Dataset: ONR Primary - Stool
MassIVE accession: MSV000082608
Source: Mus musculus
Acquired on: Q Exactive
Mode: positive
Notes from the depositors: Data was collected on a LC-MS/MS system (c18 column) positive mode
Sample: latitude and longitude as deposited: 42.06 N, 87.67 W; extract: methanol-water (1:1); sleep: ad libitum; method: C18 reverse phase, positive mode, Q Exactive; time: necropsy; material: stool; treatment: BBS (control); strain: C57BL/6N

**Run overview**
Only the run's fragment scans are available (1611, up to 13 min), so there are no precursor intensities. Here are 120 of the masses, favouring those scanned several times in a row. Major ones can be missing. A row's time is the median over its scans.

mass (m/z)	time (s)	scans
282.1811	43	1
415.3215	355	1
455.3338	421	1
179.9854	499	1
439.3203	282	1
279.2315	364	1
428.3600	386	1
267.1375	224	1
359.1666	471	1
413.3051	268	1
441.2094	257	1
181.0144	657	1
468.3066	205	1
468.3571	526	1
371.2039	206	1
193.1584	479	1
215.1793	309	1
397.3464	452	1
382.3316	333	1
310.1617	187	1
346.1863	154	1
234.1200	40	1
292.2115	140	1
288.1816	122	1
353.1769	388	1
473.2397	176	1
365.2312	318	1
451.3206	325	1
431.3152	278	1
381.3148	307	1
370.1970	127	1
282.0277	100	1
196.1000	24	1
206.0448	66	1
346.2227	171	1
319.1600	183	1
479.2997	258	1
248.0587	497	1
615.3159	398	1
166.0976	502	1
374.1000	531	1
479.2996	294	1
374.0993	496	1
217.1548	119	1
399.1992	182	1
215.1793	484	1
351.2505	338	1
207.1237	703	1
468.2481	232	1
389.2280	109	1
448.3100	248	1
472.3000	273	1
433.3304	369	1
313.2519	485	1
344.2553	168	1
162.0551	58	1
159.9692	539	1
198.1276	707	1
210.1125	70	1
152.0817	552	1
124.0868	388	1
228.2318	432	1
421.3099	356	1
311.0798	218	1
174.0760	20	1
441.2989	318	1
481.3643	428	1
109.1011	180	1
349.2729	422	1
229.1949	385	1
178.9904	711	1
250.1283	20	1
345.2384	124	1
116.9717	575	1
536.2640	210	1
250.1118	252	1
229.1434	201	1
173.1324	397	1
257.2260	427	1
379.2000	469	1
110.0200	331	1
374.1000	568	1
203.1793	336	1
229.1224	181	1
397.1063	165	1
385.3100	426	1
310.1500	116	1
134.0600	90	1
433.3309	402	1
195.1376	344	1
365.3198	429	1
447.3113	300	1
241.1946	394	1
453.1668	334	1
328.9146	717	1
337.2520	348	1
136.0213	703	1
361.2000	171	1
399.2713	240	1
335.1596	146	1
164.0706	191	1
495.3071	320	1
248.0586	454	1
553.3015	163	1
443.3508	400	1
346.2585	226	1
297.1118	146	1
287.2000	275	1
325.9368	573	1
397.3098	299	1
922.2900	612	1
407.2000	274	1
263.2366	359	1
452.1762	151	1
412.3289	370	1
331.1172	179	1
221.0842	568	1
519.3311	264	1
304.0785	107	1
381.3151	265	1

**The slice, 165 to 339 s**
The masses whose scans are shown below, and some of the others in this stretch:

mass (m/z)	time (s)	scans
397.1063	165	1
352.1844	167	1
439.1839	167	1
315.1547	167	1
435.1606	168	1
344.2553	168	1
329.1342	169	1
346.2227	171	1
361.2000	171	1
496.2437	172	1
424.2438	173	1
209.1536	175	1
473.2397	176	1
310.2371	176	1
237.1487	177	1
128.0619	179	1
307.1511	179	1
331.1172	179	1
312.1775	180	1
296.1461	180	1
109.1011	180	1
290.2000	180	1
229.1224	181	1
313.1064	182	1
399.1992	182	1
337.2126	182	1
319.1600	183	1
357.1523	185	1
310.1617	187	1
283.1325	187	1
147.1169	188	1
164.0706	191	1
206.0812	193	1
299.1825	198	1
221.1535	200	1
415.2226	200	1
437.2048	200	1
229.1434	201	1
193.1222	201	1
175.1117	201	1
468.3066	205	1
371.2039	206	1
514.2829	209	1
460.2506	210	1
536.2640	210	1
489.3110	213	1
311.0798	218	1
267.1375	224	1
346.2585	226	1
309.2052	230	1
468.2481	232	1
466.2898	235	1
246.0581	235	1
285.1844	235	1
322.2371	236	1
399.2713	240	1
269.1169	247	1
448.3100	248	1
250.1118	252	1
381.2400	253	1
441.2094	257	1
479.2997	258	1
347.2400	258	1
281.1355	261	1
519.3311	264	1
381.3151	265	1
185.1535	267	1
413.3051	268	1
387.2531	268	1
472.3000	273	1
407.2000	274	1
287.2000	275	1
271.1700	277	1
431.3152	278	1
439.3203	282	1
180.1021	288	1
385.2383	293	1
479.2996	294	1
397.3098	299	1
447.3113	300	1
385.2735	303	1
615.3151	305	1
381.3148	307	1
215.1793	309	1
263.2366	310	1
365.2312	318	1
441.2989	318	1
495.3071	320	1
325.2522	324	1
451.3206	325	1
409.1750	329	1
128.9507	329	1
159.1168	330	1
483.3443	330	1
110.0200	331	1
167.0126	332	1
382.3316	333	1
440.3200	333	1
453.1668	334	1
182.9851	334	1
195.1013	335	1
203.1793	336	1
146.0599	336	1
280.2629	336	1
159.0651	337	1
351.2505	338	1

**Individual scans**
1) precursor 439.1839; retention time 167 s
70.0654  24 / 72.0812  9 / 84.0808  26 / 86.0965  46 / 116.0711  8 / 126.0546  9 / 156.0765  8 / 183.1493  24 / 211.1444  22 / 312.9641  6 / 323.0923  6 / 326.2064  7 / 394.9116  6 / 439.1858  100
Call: Ion C22H28N2NaO6+, likely [M+Na]+ of C22H28N2O6; structure open. Estimated probability 0.93. Class: Phenols. This ion alone may not settle the call.
Assigned peaks: 70.0654 C4H8N+; 72.0812 C4H10N+; 84.0808 C5H10N+; 86.0965 C5H12N+; 116.0711 C5H10NO2+; 126.0546 C6H8NO2+; 183.1493 C10H19N2O+; 211.1444 C11H19N2O2+; 323.0923 C19H15O5+; 439.1858 C22H28N2NaO6+ precursor

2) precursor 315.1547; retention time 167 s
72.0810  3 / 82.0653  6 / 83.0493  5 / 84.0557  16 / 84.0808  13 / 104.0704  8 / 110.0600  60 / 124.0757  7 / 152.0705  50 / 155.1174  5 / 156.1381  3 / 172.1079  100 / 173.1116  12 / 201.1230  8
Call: Tentative composition C14H23N2O6+. This ion alone may not settle the call.

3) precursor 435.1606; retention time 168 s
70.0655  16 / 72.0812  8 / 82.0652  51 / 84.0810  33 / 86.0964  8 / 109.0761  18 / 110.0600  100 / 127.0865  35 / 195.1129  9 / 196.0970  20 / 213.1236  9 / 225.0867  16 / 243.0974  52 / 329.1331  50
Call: Tentative formulas, best first: C17H27N2O11+, score 0.83. If right, neutral C17H26N2O11, [M+H]+. If C17H27N2O11+: fragment formulas: 329.1331 C14H21N2O7+, 243.0974 C10H15N2O5+, 225.0867 C10H13N2O4+, 213.1236 C10H17N2O3+, 196.0970 C10H14NO3+, 195.1129 C10H15N2O2+, 127.0865 C6H11N2O+, 110.0600 C6H8NO+, 109.0761 C6H9N2+, 86.0964 C5H12N+, 84.0810 C5H10N+, 82.0652 C5H8N+, 72.0812 C4H10N+, 70.0655 C4H8N+.

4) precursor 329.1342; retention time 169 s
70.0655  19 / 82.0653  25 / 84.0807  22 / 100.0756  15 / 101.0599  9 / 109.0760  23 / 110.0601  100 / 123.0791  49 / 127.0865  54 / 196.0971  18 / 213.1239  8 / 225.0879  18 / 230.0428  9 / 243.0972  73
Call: Tentative composition C14H21N2O7+. Estimated probability 0.55.
Assigned peaks: 70.0655 C4H8N+; 82.0653 C5H8N+; 84.0807 C5H10N+; 100.0756 C5H10NO+; 101.0599 C5H9O2+; 109.0760 C6H9N2+; 110.0601 C6H8NO+; 127.0865 C6H11N2O+; 196.0971 C10H14NO3+ loss of C4H7NO4; 213.1239 C10H17N2O3+ loss of C4H4O4; 225.0879 C10H13N2O4+ loss of C4H8O3; 243.0972 C10H15N2O5+ loss of C4H6O2

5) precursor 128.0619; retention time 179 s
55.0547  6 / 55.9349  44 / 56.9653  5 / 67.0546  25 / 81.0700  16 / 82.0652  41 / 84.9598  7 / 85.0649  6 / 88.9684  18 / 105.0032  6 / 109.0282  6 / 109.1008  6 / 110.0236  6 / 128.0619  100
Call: Likely inorganic or metal-containing ion. This scan alone may not settle the call. Estimated probability 0.78.

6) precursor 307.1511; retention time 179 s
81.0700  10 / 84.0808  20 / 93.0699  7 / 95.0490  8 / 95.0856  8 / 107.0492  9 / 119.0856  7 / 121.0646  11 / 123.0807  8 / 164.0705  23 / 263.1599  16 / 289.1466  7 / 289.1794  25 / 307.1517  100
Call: By mass alone: 123.0807 C8H11O+, 121.0646 C8H9O+, 119.0856 C9H11+, 107.0492 C7H7O+, 95.0856 C7H11+, 95.0490 C6H7O+, 93.0699 C7H9+, 84.0808 C5H10N+, 81.0700 C6H9+. Possible markers: 84.0808 (lysine or pipecolate immonium).

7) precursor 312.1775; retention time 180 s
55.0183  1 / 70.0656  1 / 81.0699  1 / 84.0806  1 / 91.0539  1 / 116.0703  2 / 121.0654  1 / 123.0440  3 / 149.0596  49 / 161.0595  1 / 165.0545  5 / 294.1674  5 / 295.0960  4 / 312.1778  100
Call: Tentative composition C14H27NNaO5+. This ion alone may not settle the call. Estimated probability 0.67.
Assigned peaks: 116.0703 C5H10NO2+ loss of C9H17NaO3; 123.0440 C7H7O2+; 149.0596 C9H9O2+; 165.0545 C9H9O3+; 294.1674 C14H25NNaO4+ loss of H2O; 312.1778 C14H27NNaO5+ precursor

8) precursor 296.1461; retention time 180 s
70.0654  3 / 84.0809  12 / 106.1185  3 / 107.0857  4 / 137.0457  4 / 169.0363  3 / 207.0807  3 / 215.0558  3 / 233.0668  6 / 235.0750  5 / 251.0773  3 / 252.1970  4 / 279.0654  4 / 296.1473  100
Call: Tentative composition C19H22NS+. This scan alone may not settle the call.

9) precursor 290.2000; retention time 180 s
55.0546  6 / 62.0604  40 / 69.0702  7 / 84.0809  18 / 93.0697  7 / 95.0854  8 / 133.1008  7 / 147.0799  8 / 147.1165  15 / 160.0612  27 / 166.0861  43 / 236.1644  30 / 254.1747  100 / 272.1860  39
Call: By mass alone: 95.0854 C7H11+, 84.0809 C5H10N+, 69.0702 C5H9+, 62.0604 C2H8NO+, 55.0546 C4H7+. Possible markers: 84.0809 (lysine or pipecolate immonium).

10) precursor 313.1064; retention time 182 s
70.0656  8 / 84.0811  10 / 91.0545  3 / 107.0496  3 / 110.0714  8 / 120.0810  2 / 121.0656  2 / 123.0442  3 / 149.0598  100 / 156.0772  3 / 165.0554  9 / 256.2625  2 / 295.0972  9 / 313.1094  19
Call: By mass alone: 110.0714 C5H8N3+, 84.0811 C5H10N+, 70.0656 C4H8N+.

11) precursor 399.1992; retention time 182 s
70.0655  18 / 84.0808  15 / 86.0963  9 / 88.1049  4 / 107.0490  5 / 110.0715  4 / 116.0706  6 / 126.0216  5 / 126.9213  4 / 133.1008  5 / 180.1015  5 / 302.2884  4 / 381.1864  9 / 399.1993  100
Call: By mass alone: 133.1008 C10H13+, 116.0706 C5H10NO2+, 107.0490 C7H7O+, 86.0963 C5H12N+, 84.0808 C5H10N+, 70.0655 C4H8N+. Possible markers: 86.0963 (leucine or isoleucine immonium), 84.0808 (lysine or pipecolate immonium), 70.0655 (proline immonium).

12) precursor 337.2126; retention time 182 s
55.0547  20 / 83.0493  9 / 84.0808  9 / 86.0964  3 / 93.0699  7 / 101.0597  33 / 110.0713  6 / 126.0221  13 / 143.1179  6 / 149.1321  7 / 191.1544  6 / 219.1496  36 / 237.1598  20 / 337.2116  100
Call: Tentative composition C18H29N2O4+. This scan alone may not settle the call. Estimated probability 0.71.
Assigned peaks: 55.0547 C4H7+; 83.0493 C5H7O+; 84.0808 C5H10N+; 86.0964 C5H12N+; 93.0699 C7H9+; 101.0597 C5H9O2+; 143.1179 C7H15N2O+ loss of C11H14O3; 149.1321 C11H17+ loss of C7H12N2O4; 191.1544 C12H19N2+ loss of C6H10O4; 219.1496 C13H19N2O+ loss of C5H10O3; 237.1598 C13H21N2O2+ loss of C5H8O2; 337.2116 C18H29N2O4+ precursor

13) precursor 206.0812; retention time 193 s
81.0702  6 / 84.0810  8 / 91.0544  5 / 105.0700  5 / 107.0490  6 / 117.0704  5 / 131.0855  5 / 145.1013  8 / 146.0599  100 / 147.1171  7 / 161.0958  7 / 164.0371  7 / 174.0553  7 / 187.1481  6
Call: Ion C11H12NO3+, likely [M+H]+ of C11H11NO3; structure open. Estimated probability 0.84.
Assigned peaks: 81.0702 C6H9+ loss of C5H3NO3; 91.0544 C7H7+ loss of C4H5NO3; 105.0700 C8H9+ loss of C3H3NO3; 107.0490 C7H7O+ loss of C4H5NO2; 117.0704 C9H9+ loss of C2H3NO3; 131.0855 C10H11+ loss of CHNO3; 146.0599 C9H8NO+ loss of C2H4O2; 174.0553 C10H8NO2+ loss of CH4O

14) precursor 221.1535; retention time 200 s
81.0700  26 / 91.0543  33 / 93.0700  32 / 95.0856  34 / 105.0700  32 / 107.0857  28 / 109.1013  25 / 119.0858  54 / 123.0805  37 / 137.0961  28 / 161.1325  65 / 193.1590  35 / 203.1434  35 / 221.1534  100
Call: The ion is C14H21O2+. Estimated probability 0.99.
Assigned peaks: 81.0700 C6H9+ loss of C8H12O2; 91.0543 C7H7+ loss of C7H14O2; 93.0700 C7H9+ loss of C7H12O2; 95.0856 C7H11+ loss of C7H10O2; 105.0700 C8H9+ loss of C6H12O2; 107.0857 C8H11+ loss of C6H10O2; 109.1013 C8H13+ loss of C6H8O2; 119.0858 C9H11+ loss of C5H10O2; 123.0805 C8H11O+ loss of C6H10O; 137.0961 C9H13O+ loss of C5H8O; 161.1325 C12H17+ loss of C2H4O2; 193.1590 C13H21O+ loss of CO; 203.1434 C14H19O+ loss of H2O; 221.1534 C14H21O2+ precursor

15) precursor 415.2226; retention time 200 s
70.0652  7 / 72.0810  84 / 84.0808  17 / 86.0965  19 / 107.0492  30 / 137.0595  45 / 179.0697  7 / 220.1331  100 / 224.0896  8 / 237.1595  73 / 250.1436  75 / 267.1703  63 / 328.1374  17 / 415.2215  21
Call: Ion C23H31N2O5+, likely [M+H]+ of C23H30N2O5; structure open. Estimated probability 0.99. Class: Phenols.
Assigned peaks: 70.0652 C4H8N+; 72.0810 C4H10N+; 84.0808 C5H10N+; 86.0965 C5H12N+; 107.0492 C7H7O+; 137.0595 C8H9O2+; 179.0697 C10H11O3+; 220.1331 C13H18NO2+ loss of C10H13NO3; 237.1595 C13H21N2O2+ loss of C10H10O3; 250.1436 C14H20NO3+ loss of C9H11NO2; 267.1703 C14H23N2O3+ loss of C9H8O2; 415.2215 C23H31N2O5+ precursor
Structure candidates for C23H30N2O5 [M+H]+, most likely first: COc1cc(CCC(=O)NCCCCNC(=O)CCc2ccc(O)cc2)ccc1O (in silico): 0.21; something else: 0.79

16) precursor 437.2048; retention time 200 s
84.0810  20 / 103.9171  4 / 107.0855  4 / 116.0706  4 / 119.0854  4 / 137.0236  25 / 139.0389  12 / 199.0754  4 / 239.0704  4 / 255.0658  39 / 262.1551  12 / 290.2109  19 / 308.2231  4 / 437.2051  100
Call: Elutes with scan 15, and together they fit one molecule, C23H30N2O5, as [M+H]+ there and [M+Na]+ here. That would make the ion C23H30N2NaO5+.
Assigned peaks: 84.0810 C5H10N+; 107.0855 C8H11+; 116.0706 C5H10NO2+; 119.0854 C9H11+; 137.0236 C7H5O3+; 139.0389 C7H7O3+; 199.0754 C13H11O2+; 239.0704 C15H11O3+ loss of C8H19N2NaO2; 255.0658 C15H11O4+ loss of C8H19N2NaO; 262.1551 C16H22O3+•; 290.2109 C18H28NO2+ loss of C5H2NNaO3; 437.2051 C23H30N2NaO5+ precursor

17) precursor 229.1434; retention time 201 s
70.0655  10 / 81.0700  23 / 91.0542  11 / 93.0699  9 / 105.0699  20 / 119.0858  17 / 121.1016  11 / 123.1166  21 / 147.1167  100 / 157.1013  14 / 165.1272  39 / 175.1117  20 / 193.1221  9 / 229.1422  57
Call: Likely the lipid FA 12:2;O2 (C12H20O4, [M+H]+). Estimated probability 0.77.
Assigned peaks: 81.0700 C6H9+ loss of C6H12O4; 91.0542 C7H7+; 93.0699 C7H9+ loss of C5H12O4; 105.0699 C8H9+; 119.0858 C9H11+; 121.1016 C9H13+ loss of C3H8O4; 123.1166 C9H15+ loss of C3H6O4; 147.1167 C11H15+; 157.1013 C12H13+; 165.1272 C11H17O+ loss of CH2O2 + H2O; 175.1117 C12H15O+ loss of 3 H2O; 193.1221 C12H17O2+ loss of 2 H2O; 229.1422 C12H21O4+ precursor

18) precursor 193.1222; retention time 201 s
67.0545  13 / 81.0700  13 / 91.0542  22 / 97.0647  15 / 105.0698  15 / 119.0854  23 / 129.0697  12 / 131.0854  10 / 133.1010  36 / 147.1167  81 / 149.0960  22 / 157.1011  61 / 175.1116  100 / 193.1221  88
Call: Appears at about the same time as scan 17, and the two masses fit one molecule, C12H20O4, as [M+H]+ there and [M+H-2H2O]+ here. So this ion is probably C12H17O2+.
Assigned peaks: 67.0545 C5H7+ loss of C7H10O2; 81.0700 C6H9+ loss of C6H8O2; 91.0542 C7H7+ loss of C5H10O2; 97.0647 C6H9O+ loss of C6H8O; 105.0698 C8H9+ loss of C4H8O2; 119.0854 C9H11+ loss of C3H6O2; 129.0697 C10H9+; 131.0854 C10H11+ loss of C2H6O2; 133.1010 C10H13+ loss of C2H4O2; 147.1167 C11H15+ loss of CH2O2; 149.0960 C10H13O+ loss of C2H4O; 157.1011 C12H13+ loss of 2 H2O; 175.1116 C12H15O+ loss of H2O; 193.1221 C12H17O2+ precursor

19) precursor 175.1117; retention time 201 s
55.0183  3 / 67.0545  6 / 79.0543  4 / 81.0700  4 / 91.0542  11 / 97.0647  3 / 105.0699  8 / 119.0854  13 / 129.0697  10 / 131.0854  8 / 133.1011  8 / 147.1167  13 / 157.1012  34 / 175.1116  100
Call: The ion is C12H15O+. Possibly formed in the source. Estimated probability 1.00.
Assigned peaks: 55.0183 C3H3O+ loss of C9H12; 67.0545 C5H7+ loss of C7H8O; 79.0543 C6H7+ loss of C6H8O; 81.0700 C6H9+ loss of C6H6O; 91.0542 C7H7+ loss of C5H8O; 97.0647 C6H9O+ loss of C6H6; 105.0699 C8H9+ loss of C4H6O; 119.0854 C9H11+ loss of C3H4O; 129.0697 C10H9+ loss of C2H6O; 131.0854 C10H11+ loss of C2H4O; 133.1011 C10H13+ loss of C2H2O; 147.1167 C11H15+ loss of CO; 157.1012 C12H13+ loss of H2O; 175.1116 C12H15O+ precursor

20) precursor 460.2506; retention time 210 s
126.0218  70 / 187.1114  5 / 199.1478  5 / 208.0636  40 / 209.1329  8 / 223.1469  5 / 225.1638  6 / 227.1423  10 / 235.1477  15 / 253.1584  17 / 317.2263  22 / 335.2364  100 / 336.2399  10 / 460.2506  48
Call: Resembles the [M+H-2H2O]+ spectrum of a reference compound (CC(CCC(=O)NCCS(=O)(=O)O)C1CCC2C3C(O)CC4CC(=O)CCC4(C)C3CC(O)C12C, m/z 478.2622); the precursor differs by -H2O. Ion formula C26H38NO4S+. Treat the relationship as a lead only.
Assigned peaks: 126.0218 C2H8NO3S+; 199.1478 C15H19+; 208.0636 C7H14NO4S+; 209.1329 C16H17+; 225.1638 C17H21+; 227.1423 C16H19O+; 235.1477 C18H19+; 253.1584 C18H21O+; 317.2263 C24H29+; 335.2364 C24H31O+ loss of C2H7NO3S; 460.2506 C26H38NO4S+ precursor

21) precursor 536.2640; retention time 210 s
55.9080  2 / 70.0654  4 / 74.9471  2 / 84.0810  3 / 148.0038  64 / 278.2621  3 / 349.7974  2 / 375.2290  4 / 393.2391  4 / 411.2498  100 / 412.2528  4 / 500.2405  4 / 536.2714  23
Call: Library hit: CC(CCC(=O)NCCS(=O)(=O)O)C1CCC2C3C(O)CC4CC(=O)CCC4(C)C3CC(O)C12C; C26H43NO7S; [M+Na]+. Stereochemistry is not determined.
Assigned peaks: 411.2498 C24H36NaO4+ loss of C2H7NO3S; 536.2714 C26H43NNaO7S+ precursor

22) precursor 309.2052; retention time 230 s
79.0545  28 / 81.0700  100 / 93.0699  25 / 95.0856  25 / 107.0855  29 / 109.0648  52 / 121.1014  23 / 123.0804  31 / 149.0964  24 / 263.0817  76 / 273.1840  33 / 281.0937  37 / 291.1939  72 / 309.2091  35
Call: The ion is C18H29O4+. Estimated probability 0.96.
Assigned peaks: 79.0545 C6H7+; 81.0700 C6H9+; 93.0699 C7H9+; 95.0856 C7H11+; 107.0855 C8H11+; 109.0648 C7H9O+; 121.1014 C9H13+ loss of C9H16O4; 123.0804 C8H11O+ loss of C10H18O3; 149.0964 C10H13O+ loss of C8H16O3; 273.1840 C18H25O2+ loss of 2 H2O; 309.2091 C18H29O4+ precursor

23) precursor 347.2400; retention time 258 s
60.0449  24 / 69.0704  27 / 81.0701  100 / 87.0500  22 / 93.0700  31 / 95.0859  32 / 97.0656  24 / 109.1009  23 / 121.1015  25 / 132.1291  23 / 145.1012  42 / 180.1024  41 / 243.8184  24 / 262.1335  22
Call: By mass alone: 145.1012 C11H13+, 121.1015 C9H13+, 109.1009 C8H13+, 95.0859 C7H11+, 93.0700 C7H9+, 81.0701 C6H9+, 69.0704 C5H9+, 60.0449 C2H6NO+.

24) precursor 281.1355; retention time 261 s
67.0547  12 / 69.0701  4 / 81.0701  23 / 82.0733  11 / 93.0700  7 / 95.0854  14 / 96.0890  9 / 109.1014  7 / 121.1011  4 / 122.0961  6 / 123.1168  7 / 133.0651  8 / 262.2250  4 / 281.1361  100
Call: The ion is C13H22NaO5+. This ion alone may not settle the call. Estimated probability 0.96.
Assigned peaks: 67.0547 C5H7+; 69.0701 C5H9+; 81.0701 C6H9+; 93.0700 C7H9+ loss of C6H13NaO5; 95.0854 C7H11+ loss of C6H11NaO5; 109.1014 C8H13+ loss of C5H9NaO5; 121.1011 C9H13+ loss of C4H9NaO5; 123.1168 C9H15+ loss of C4H7NaO5; 133.0651 C9H9O+; 281.1361 C13H22NaO5+ precursor

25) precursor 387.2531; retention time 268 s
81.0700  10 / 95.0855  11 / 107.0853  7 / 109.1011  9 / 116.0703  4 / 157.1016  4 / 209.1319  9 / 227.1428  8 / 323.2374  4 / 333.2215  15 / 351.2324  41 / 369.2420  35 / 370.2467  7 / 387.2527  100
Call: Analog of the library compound (CC(CCC(=O)O)C1CCC2C3C(=O)CC4CC(=O)CCC4(C)C3CCC12C); mass difference -2.0157, -H2. Likely C24H34O4, observed as [M+H]+. Treat the relationship as a lead only.
Assigned peaks: 81.0700 C6H9+; 95.0855 C7H11+; 107.0853 C8H11+; 109.1011 C8H13+; 157.1016 C12H13+; 209.1319 C16H17+ loss of C8H18O4; 227.1428 C16H19O+ loss of C8H16O3; 333.2215 C24H29O+ loss of 3 H2O; 351.2324 C24H31O2+ loss of 2 H2O; 387.2527 C24H35O4+ precursor

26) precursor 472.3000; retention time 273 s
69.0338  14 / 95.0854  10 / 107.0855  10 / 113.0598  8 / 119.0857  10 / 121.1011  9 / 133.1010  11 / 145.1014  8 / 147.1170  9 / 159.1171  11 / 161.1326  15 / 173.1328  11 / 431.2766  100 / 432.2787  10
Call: By mass alone: 173.1328 C13H17+, 161.1326 C12H17+, 159.1171 C12H15+, 147.1170 C11H15+, 145.1014 C11H13+, 133.1010 C10H13+, 121.1011 C9H13+, 119.0857 C9H11+, 113.0598 C6H9O2+, 107.0855 C8H11+, 95.0854 C7H11+, 69.0338 C4H5O+.

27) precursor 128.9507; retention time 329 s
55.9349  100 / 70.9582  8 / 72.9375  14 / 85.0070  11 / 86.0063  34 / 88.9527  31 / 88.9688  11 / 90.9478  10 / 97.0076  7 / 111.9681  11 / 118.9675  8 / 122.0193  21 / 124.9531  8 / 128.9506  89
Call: Likely inorganic or metal-containing ion. Estimated probability 0.80.

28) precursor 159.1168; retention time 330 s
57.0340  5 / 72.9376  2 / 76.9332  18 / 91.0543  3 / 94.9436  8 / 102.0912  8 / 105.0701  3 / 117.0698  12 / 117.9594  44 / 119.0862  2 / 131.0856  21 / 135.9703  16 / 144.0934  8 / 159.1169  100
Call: The ion is C12H15+. This scan alone may not settle the call.

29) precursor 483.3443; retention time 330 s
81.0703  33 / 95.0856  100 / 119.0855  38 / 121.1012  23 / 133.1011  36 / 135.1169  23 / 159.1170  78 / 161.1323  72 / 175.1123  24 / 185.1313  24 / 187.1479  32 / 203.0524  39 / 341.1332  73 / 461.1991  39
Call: By mass alone: 161.1323 C12H17+, 159.1170 C12H15+, 135.1169 C10H15+, 133.1011 C10H13+, 121.1012 C9H13+, 119.0855 C9H11+, 95.0856 C7H11+, 81.0703 C6H9+.

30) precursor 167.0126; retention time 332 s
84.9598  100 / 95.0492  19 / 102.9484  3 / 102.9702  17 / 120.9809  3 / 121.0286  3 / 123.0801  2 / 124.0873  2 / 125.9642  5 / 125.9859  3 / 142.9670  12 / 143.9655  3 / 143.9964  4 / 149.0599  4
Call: Likely inorganic or metal-containing ion. Estimated probability 0.80.

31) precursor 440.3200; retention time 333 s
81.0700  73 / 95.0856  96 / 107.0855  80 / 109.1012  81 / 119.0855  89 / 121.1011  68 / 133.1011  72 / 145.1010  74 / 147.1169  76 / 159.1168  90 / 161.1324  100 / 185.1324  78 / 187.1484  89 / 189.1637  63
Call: By mass alone: 161.1324 C12H17+, 159.1168 C12H15+, 147.1169 C11H15+, 145.1010 C11H13+, 133.1011 C10H13+, 121.1011 C9H13+, 119.0855 C9H11+, 109.1012 C8H13+, 107.0855 C8H11+, 95.0856 C7H11+, 81.0700 C6H9+. Tentative formulas, best first: C25H46NO3S+, score 0.39; C21H46NO8+, score 0.16.

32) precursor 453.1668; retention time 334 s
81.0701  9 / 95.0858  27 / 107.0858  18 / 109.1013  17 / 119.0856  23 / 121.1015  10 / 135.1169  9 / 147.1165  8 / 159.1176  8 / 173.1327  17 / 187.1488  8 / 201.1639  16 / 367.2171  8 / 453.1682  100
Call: Tentative composition C24H30KO6+. This scan alone may not settle the call. Estimated probability 0.81.
Assigned peaks: 81.0701 C6H9+; 95.0858 C7H11+; 107.0858 C8H11+; 109.1013 C8H13+; 119.0856 C9H11+; 121.1015 C9H13+; 135.1169 C10H15+; 147.1165 C11H15+; 159.1176 C12H15+; 173.1327 C13H17+; 187.1488 C14H19+; 201.1639 C15H21+; 453.1682 C24H30KO6+ precursor

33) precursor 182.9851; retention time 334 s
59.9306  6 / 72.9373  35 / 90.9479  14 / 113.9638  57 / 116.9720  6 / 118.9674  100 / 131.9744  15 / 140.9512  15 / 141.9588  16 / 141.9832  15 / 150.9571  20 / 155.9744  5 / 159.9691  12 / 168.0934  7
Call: Likely inorganic or metal-containing ion. Estimated probability 0.80.

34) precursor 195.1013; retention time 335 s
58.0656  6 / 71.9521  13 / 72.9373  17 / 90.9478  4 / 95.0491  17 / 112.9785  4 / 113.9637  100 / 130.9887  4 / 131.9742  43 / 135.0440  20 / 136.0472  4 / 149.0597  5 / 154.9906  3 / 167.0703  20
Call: Ion C11H15O3+, likely [M+H]+ of C11H14O3; structure open. Some main peaks are unassigned, so the spectrum may be mixed.

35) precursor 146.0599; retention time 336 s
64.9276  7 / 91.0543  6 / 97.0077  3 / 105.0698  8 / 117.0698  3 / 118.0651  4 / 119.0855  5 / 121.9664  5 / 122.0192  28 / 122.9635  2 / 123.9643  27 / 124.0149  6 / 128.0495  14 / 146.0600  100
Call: The ion is C9H8NO+.

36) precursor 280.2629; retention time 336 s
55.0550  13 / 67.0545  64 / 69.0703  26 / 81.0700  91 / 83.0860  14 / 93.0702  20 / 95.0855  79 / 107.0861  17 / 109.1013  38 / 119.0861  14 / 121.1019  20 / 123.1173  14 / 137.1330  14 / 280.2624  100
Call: Tentative composition C18H34NO+. Estimated probability 0.74.
Assigned peaks: 55.0550 C4H7+; 67.0545 C5H7+; 69.0703 C5H9+; 81.0700 C6H9+ loss of C12H25NO; 83.0860 C6H11+ loss of C12H23NO; 93.0702 C7H9+ loss of C11H25NO; 95.0855 C7H11+ loss of C11H23NO; 107.0861 C8H11+ loss of C10H23NO; 109.1013 C8H13+ loss of C10H21NO; 119.0861 C9H11+; 121.1019 C9H13+ loss of C9H21NO; 123.1173 C9H15+ loss of C9H19NO; 137.1330 C10H17+ loss of C8H17NO; 280.2624 C18H34NO+ precursor

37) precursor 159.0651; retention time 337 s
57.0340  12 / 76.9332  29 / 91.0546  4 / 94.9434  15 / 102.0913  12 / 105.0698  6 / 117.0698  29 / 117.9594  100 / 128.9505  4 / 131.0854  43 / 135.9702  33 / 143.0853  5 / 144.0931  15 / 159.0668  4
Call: Likely inorganic or metal-containing ion. This scan alone may not settle the call. Estimated probability 0.78.

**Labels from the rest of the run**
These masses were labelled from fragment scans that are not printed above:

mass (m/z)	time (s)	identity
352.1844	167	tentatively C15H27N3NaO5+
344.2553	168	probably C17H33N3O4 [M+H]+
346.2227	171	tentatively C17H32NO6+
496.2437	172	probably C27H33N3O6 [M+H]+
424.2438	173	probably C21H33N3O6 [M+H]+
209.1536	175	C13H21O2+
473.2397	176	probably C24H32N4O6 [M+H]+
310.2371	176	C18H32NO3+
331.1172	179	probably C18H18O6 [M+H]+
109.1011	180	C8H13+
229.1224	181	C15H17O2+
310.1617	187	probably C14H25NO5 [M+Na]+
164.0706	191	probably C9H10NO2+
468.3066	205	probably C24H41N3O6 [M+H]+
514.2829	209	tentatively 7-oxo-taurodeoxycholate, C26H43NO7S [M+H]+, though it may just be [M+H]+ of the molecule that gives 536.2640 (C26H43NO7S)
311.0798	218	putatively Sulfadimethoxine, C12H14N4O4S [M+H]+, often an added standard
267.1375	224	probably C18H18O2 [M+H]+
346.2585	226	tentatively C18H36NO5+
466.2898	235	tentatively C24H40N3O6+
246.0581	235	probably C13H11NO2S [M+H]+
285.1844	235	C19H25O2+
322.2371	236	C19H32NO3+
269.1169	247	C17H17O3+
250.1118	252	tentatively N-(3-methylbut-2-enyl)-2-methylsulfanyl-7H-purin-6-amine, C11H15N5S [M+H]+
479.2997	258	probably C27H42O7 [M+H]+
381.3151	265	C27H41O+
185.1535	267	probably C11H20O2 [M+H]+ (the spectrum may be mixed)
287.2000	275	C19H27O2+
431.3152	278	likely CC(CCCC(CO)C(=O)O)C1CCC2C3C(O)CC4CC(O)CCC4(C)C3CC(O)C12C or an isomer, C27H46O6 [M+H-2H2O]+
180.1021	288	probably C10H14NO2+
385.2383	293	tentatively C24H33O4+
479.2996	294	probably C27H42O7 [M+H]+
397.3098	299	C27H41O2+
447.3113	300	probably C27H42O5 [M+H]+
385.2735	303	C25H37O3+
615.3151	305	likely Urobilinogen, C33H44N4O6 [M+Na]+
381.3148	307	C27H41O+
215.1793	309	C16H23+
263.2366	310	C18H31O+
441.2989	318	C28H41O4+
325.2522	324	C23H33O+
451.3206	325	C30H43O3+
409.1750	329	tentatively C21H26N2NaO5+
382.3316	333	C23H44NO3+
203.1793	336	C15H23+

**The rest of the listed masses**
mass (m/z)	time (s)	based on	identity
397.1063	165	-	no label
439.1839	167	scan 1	probably C22H28N2O6 [M+Na]+
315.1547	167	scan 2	tentatively C14H23N2O6+
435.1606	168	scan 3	no label
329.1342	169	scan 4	tentatively C14H21N2O7+
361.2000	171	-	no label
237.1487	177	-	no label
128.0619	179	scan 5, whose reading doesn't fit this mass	no label
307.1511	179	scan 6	no label
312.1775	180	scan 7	tentatively C14H27NNaO5+
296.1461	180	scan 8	tentatively C19H22NS+
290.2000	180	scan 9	no label
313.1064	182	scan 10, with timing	probably [M+H-H2O]+ of the molecule that gives 331.1172 (C18H18O6)
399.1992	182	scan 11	no label
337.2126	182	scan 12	tentatively C18H29N2O4+
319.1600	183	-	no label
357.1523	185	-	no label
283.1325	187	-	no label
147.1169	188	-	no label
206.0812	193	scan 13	probably C11H11NO3 [M+H]+
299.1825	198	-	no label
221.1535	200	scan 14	C14H21O2+
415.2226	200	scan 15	probably C23H30N2O5 [M+H]+
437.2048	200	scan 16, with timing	probably [M+Na]+ of the molecule that gives 415.2226 (C23H30N2O5)
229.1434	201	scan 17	likely FA 12:2;O2, C12H20O4 [M+H]+
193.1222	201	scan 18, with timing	probably [M+H-2H2O]+ of the molecule that gives 229.1434 (likely FA 12:2;O2)
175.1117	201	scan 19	C12H15O+
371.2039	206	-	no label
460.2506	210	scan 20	C26H38NO4S+
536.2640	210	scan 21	putatively CC(CCC(=O)NCCS(=O)(=O)O)C1CCC2C3C(O)CC4CC(=O)CCC4(C)C3CC(O)C12C, C26H43NO7S [M+Na]+
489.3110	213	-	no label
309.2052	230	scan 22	C18H29O4+
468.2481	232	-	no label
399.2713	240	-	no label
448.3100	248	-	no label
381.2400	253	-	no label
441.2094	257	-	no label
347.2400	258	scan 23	no label
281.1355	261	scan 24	probably C13H22NaO5+
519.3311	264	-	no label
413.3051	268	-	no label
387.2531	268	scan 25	probably C24H34O4 [M+H]+
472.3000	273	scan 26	no label
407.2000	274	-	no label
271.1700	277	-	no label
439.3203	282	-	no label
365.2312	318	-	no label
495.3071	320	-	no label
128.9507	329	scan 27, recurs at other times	probably an inorganic or metal-containing ion (perhaps background, or a peak's tail)
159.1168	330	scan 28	probably C12H15+
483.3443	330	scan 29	no label
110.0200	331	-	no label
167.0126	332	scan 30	probably an inorganic or metal-containing ion
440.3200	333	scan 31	no label
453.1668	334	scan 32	tentatively C24H30KO6+
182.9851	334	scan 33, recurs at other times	probably an inorganic or metal-containing ion (perhaps background, or a peak's tail)
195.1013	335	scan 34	probably C11H14O3 [M+H]+ (the spectrum may be mixed)
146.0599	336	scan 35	probably C9H8NO+
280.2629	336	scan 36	tentatively C18H34NO+
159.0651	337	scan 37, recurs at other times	probably an inorganic or metal-containing ion (perhaps background, or a peak's tail)
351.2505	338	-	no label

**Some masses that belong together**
- At 179 s, 2 masses probably come from one molecule, C18H18O6: 331.1172 [M+H]+ and 313.1064 [M+H-H2O]+.
- At 200 s, 2 masses probably come from one molecule, C23H30N2O5: 415.2226 [M+H]+ and 437.2048 [M+Na]+.
- At 201 s, 2 masses probably come from one molecule, likely FA 12:2;O2 (C12H20O4): 229.1434 [M+H]+ and 193.1222 [M+H-2H2O]+.